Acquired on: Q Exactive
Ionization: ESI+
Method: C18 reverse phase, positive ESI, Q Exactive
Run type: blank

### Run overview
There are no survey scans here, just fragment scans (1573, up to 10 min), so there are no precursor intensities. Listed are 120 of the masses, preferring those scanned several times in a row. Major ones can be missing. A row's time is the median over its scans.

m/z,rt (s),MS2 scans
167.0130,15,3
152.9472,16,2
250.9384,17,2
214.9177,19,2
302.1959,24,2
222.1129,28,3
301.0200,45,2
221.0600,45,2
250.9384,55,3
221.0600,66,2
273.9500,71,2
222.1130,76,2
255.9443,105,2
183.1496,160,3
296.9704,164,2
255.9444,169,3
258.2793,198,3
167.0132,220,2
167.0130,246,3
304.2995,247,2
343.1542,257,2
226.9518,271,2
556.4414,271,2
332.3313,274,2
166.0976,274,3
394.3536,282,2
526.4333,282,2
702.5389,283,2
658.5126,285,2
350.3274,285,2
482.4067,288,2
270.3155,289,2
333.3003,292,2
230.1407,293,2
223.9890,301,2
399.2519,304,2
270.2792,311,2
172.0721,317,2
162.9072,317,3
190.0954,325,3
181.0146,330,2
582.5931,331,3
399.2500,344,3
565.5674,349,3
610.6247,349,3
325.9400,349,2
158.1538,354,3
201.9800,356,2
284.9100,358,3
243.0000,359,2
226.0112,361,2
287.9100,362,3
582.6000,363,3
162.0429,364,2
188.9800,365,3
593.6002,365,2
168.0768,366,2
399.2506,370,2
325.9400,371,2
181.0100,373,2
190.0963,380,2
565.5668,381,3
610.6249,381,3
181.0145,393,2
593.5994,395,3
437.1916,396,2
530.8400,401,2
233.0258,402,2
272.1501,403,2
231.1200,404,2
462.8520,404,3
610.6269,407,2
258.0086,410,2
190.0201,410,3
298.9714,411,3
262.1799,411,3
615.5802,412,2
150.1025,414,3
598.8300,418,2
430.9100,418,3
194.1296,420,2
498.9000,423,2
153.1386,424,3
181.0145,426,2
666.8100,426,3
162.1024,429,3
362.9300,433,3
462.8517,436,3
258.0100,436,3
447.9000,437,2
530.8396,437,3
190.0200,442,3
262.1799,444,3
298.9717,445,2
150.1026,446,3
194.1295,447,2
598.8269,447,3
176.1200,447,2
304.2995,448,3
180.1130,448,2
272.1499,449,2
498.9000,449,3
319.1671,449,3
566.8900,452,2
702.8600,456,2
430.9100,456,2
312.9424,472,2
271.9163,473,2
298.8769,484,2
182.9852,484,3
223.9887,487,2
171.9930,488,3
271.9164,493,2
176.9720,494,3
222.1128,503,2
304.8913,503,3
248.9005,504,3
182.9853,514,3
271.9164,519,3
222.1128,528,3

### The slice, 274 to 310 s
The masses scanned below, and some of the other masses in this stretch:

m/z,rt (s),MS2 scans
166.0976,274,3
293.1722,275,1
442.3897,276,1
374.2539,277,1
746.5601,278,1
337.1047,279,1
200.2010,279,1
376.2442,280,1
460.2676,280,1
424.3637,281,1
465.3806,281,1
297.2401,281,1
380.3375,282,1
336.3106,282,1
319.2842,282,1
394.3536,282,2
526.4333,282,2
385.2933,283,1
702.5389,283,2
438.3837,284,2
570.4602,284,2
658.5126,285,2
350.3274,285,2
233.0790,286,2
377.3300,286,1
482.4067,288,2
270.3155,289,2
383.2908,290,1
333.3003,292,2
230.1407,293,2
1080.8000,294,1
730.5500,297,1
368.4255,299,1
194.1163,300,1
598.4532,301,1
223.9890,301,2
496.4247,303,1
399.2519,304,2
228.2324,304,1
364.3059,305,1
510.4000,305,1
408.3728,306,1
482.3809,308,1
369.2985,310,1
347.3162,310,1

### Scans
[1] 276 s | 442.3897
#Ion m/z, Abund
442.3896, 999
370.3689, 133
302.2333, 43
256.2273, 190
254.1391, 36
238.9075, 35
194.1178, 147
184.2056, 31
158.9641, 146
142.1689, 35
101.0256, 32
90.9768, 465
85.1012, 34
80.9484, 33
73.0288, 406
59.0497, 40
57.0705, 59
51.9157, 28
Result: Ion formula probably C26H52NO4+. This scan alone may not settle the call. Estimated probability 0.88.

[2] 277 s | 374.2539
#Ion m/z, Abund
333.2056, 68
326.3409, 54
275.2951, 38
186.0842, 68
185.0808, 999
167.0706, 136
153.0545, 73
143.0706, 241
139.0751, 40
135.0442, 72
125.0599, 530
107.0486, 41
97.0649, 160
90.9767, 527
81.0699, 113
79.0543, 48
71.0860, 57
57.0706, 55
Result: Fragment formulas: 185.0808 C9H13O4+, 167.0706 C9H11O3+, 143.0706 C7H11O3+, 125.0599 C7H9O2+, 97.0649 C6H9O+, 81.0699 C6H9+. C19H36NO6+; most likely C19H32O6 as [M+NH4]+. No structure assigned. Estimated probability 0.83.

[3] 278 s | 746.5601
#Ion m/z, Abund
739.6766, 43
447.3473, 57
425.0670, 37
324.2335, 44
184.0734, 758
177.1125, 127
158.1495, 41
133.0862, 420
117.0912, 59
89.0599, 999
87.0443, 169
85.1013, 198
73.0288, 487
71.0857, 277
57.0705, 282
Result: Low-mass fragments fit 133.0862 C6H13O3+, 89.0599 C4H9O2+, 73.0288 C3H5O2+, 71.0857 C5H11+, 57.0705 C4H9+.

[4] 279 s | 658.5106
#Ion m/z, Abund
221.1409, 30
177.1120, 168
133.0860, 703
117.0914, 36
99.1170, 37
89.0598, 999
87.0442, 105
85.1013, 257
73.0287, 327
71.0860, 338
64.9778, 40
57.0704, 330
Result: [M+NH4]+ of C33H68O11; a weak lead is C13-Alcohol-10-ethoxylate, CCCCCCCCCCCCCOCCOCCOCCOCCOCCOCCOCCOCCOCCOCCO or something close to it. Estimated probability 0.52. Class: Organooxygen compounds.
Candidates for C33H68O11 [M+NH4]+, with the chance of each: C13-Alcohol-10-ethoxylate, CCCCCCCCCCCCCOCCOCCOCCOCCOCCOCCOCCOCCOCCOCCO (38%) | CC(C)CCCCCCCCCCOCCOCCOCCOCCOCCOCCOCCOCCOCCOCCO (4%) | none of these (58%)

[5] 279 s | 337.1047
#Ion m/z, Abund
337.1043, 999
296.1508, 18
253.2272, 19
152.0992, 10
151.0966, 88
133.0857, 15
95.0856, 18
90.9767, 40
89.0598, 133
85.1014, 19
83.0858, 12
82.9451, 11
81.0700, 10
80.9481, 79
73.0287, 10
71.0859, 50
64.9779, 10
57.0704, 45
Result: Ion formula probably C18H18NaO5+. This scan alone may not settle the call. Estimated probability 0.73.

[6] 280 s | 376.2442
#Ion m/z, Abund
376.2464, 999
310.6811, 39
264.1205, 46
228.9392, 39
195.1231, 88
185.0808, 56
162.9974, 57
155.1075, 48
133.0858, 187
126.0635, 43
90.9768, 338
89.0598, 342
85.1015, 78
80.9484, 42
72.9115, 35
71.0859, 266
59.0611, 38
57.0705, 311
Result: Ion formula probably C20H35NNaO4+. Estimated probability 0.72.

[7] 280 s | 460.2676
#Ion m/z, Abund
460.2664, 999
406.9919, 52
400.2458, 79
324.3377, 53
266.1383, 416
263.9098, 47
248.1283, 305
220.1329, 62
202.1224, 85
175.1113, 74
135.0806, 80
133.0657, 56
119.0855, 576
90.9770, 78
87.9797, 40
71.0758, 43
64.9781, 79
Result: Precursor loses C2H4O2 to 400.2458. Low-mass fragments fit 135.0806 C9H11O+, 119.0855 C9H11+. Formula candidates: C24H39NNaO6+, score 0.14.

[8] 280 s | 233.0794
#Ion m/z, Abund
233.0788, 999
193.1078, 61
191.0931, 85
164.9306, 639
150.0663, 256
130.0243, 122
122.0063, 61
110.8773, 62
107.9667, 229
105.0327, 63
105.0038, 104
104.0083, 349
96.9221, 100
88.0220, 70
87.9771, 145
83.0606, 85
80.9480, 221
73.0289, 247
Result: The ion is C11H14NaO4+. This ion alone may not settle the call.

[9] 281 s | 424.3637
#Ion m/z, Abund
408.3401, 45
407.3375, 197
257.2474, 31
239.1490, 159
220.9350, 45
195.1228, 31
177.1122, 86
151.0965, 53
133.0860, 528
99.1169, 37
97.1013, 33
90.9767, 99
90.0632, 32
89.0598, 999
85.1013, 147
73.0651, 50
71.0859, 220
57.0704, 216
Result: Precursor loses NH3 to 407.3375. [M+NH4]+ of C22H46O6; a weak lead is Laureth-5, CCCCCCCCCCCCOCCOCCOCCOCCOCCO or something close to it. Estimated probability 0.69. Class: Organooxygen compounds.

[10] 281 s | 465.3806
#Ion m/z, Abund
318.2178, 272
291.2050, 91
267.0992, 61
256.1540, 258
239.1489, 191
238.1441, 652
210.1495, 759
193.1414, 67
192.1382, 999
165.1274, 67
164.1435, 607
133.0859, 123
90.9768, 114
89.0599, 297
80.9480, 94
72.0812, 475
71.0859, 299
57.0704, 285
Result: Ion formula probably C25H53O7+. This scan alone may not settle the call. Some main peaks are unassigned, so the spectrum may be mixed.

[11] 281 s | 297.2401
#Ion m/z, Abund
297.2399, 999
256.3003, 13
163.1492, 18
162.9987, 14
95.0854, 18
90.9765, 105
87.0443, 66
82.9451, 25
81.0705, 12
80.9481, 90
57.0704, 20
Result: The ion is C16H34NaO3+. This ion alone may not settle the call.

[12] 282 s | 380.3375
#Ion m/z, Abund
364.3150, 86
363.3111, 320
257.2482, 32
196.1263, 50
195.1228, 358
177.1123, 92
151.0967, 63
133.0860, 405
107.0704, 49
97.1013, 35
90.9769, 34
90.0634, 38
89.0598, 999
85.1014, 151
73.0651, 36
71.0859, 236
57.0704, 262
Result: Precursor loses NH3 to 363.3111. [M+NH4]+ of C20H42O5; a weak lead is 3,6,9,12-Tetraoxatetracosan-1-ol, CCCCCCCCCCCCOCCOCCOCCOCCO or something close to it. Estimated probability 0.67. Class: Organooxygen compounds.

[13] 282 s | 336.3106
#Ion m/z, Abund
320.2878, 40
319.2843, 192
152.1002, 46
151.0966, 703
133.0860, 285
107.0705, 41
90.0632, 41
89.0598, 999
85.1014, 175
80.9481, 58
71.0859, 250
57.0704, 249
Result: Precursor loses NH3 to 319.2843. [M+NH4]+ of C18H38O4; probably Triethylene Glycol Monododecyl Ether, CCCCCCCCCCCCOCCOCCOCCO or a near isomer. Estimated probability 0.79. Class: Organooxygen compounds.

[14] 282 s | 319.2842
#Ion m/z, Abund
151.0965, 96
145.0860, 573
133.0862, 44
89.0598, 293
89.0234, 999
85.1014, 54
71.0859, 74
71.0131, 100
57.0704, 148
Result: Comes out with scan 13, and the two masses fit one molecule, C18H38O4, as [M+NH4]+ there and [M+H]+ here. The ion is then C18H39O4+.

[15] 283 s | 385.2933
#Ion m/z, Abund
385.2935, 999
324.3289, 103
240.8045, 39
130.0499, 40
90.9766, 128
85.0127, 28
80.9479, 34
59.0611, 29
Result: Elutes with scan 12, and together they fit one molecule, C20H42O5, as [M+NH4]+ there and [M+Na]+ here. That would make the ion C20H42NaO5+.

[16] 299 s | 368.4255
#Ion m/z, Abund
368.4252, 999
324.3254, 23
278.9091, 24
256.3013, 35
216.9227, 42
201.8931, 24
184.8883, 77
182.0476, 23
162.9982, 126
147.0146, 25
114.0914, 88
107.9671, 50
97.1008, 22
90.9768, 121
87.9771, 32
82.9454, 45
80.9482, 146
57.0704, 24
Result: Peaks explained: 256.3013 C17H38N+, 97.1008 C7H13+, 57.0704 C4H9+. Ion formula probably C25H54N+.

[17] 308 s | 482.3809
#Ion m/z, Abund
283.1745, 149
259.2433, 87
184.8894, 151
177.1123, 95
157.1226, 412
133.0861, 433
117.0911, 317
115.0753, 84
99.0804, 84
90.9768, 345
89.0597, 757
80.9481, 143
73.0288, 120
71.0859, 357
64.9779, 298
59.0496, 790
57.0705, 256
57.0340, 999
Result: Low-mass fragments fit 157.1226 C9H17O2+, 133.0861 C6H13O3+, 89.0597 C4H9O2+, 59.0496 C3H7O+, 57.0340 C3H5O+.

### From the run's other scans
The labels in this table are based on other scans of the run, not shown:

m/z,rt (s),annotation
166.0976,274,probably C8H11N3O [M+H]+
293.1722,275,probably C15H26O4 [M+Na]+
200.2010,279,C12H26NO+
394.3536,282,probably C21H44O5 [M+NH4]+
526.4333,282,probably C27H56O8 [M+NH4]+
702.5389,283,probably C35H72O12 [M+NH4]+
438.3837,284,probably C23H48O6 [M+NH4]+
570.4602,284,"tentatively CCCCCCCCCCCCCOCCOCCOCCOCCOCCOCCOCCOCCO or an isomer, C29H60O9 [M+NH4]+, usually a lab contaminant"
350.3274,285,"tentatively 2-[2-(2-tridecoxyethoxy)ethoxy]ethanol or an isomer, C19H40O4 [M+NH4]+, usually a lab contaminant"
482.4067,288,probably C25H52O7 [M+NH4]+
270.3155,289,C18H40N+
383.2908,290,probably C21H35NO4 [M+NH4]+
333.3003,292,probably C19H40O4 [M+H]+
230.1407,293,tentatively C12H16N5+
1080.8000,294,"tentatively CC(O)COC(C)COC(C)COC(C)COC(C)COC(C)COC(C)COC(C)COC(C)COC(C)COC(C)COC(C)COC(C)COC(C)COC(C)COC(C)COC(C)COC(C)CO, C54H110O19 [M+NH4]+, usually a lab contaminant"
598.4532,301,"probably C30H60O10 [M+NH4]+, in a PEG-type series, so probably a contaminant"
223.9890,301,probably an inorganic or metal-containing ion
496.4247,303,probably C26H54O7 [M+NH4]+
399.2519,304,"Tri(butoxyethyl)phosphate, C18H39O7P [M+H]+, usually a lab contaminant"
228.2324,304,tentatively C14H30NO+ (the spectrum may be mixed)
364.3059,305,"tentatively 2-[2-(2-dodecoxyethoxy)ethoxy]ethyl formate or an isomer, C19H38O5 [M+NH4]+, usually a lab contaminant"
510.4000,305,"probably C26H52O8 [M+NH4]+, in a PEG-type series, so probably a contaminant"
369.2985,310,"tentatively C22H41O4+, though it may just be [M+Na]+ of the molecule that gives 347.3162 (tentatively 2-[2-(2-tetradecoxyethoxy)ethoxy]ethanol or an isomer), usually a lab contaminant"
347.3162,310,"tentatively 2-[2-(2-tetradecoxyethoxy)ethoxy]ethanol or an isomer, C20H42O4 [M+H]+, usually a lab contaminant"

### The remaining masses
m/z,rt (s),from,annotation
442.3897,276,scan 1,tentatively C26H52NO4+
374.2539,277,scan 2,probably C19H32O6 [M+NH4]+
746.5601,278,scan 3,not assigned
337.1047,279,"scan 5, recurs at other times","tentatively C18H18NaO5+ (perhaps background, or a peak's tail)"
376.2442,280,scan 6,tentatively C20H35NNaO4+
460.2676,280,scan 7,not assigned
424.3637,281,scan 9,"tentatively Laureth-5 or an isomer, C22H46O6 [M+NH4]+, usually a lab contaminant"
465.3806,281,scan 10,tentatively C25H53O7+ (the spectrum may be mixed)
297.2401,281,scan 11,probably C16H34NaO3+
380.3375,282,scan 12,"tentatively 3,6,9,12-Tetraoxatetracosan-1-ol or an isomer, C20H42O5 [M+NH4]+, usually a lab contaminant"
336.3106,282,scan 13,"likely Triethylene Glycol Monododecyl Ether or an isomer, C18H38O4 [M+NH4]+, usually a lab contaminant"
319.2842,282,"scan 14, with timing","probably [M+H]+ of the molecule that gives 336.3106 (likely Triethylene Glycol Monododecyl Ether or an isomer), usually a lab contaminant"
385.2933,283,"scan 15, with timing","probably [M+Na]+ of the molecule that gives 380.3375 (tentatively 3,6,9,12-Tetraoxatetracosan-1-ol or an isomer), usually a lab contaminant"
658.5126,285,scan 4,"tentatively C13-Alcohol-10-ethoxylate or an isomer, C33H68O11 [M+NH4]+, usually a lab contaminant"
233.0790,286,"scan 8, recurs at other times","probably C11H14NaO4+ (perhaps background, or a peak's tail)"
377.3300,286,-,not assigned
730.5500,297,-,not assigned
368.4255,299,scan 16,tentatively C25H54N+
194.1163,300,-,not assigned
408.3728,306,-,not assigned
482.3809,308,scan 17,not assigned

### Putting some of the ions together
- At 282 s, 2 masses probably come from one molecule, tentatively 3,6,9,12-Tetraoxatetracosan-1-ol or an isomer (C20H42O5), usually a lab contaminant: 380.3375 [M+NH4]+ and 385.2933 [M+Na]+.
- At 282 s, 2 masses probably come from one molecule, likely Triethylene Glycol Monododecyl Ether or an isomer (C18H38O4), usually a lab contaminant: 336.3106 [M+NH4]+ and 319.2842 [M+H]+.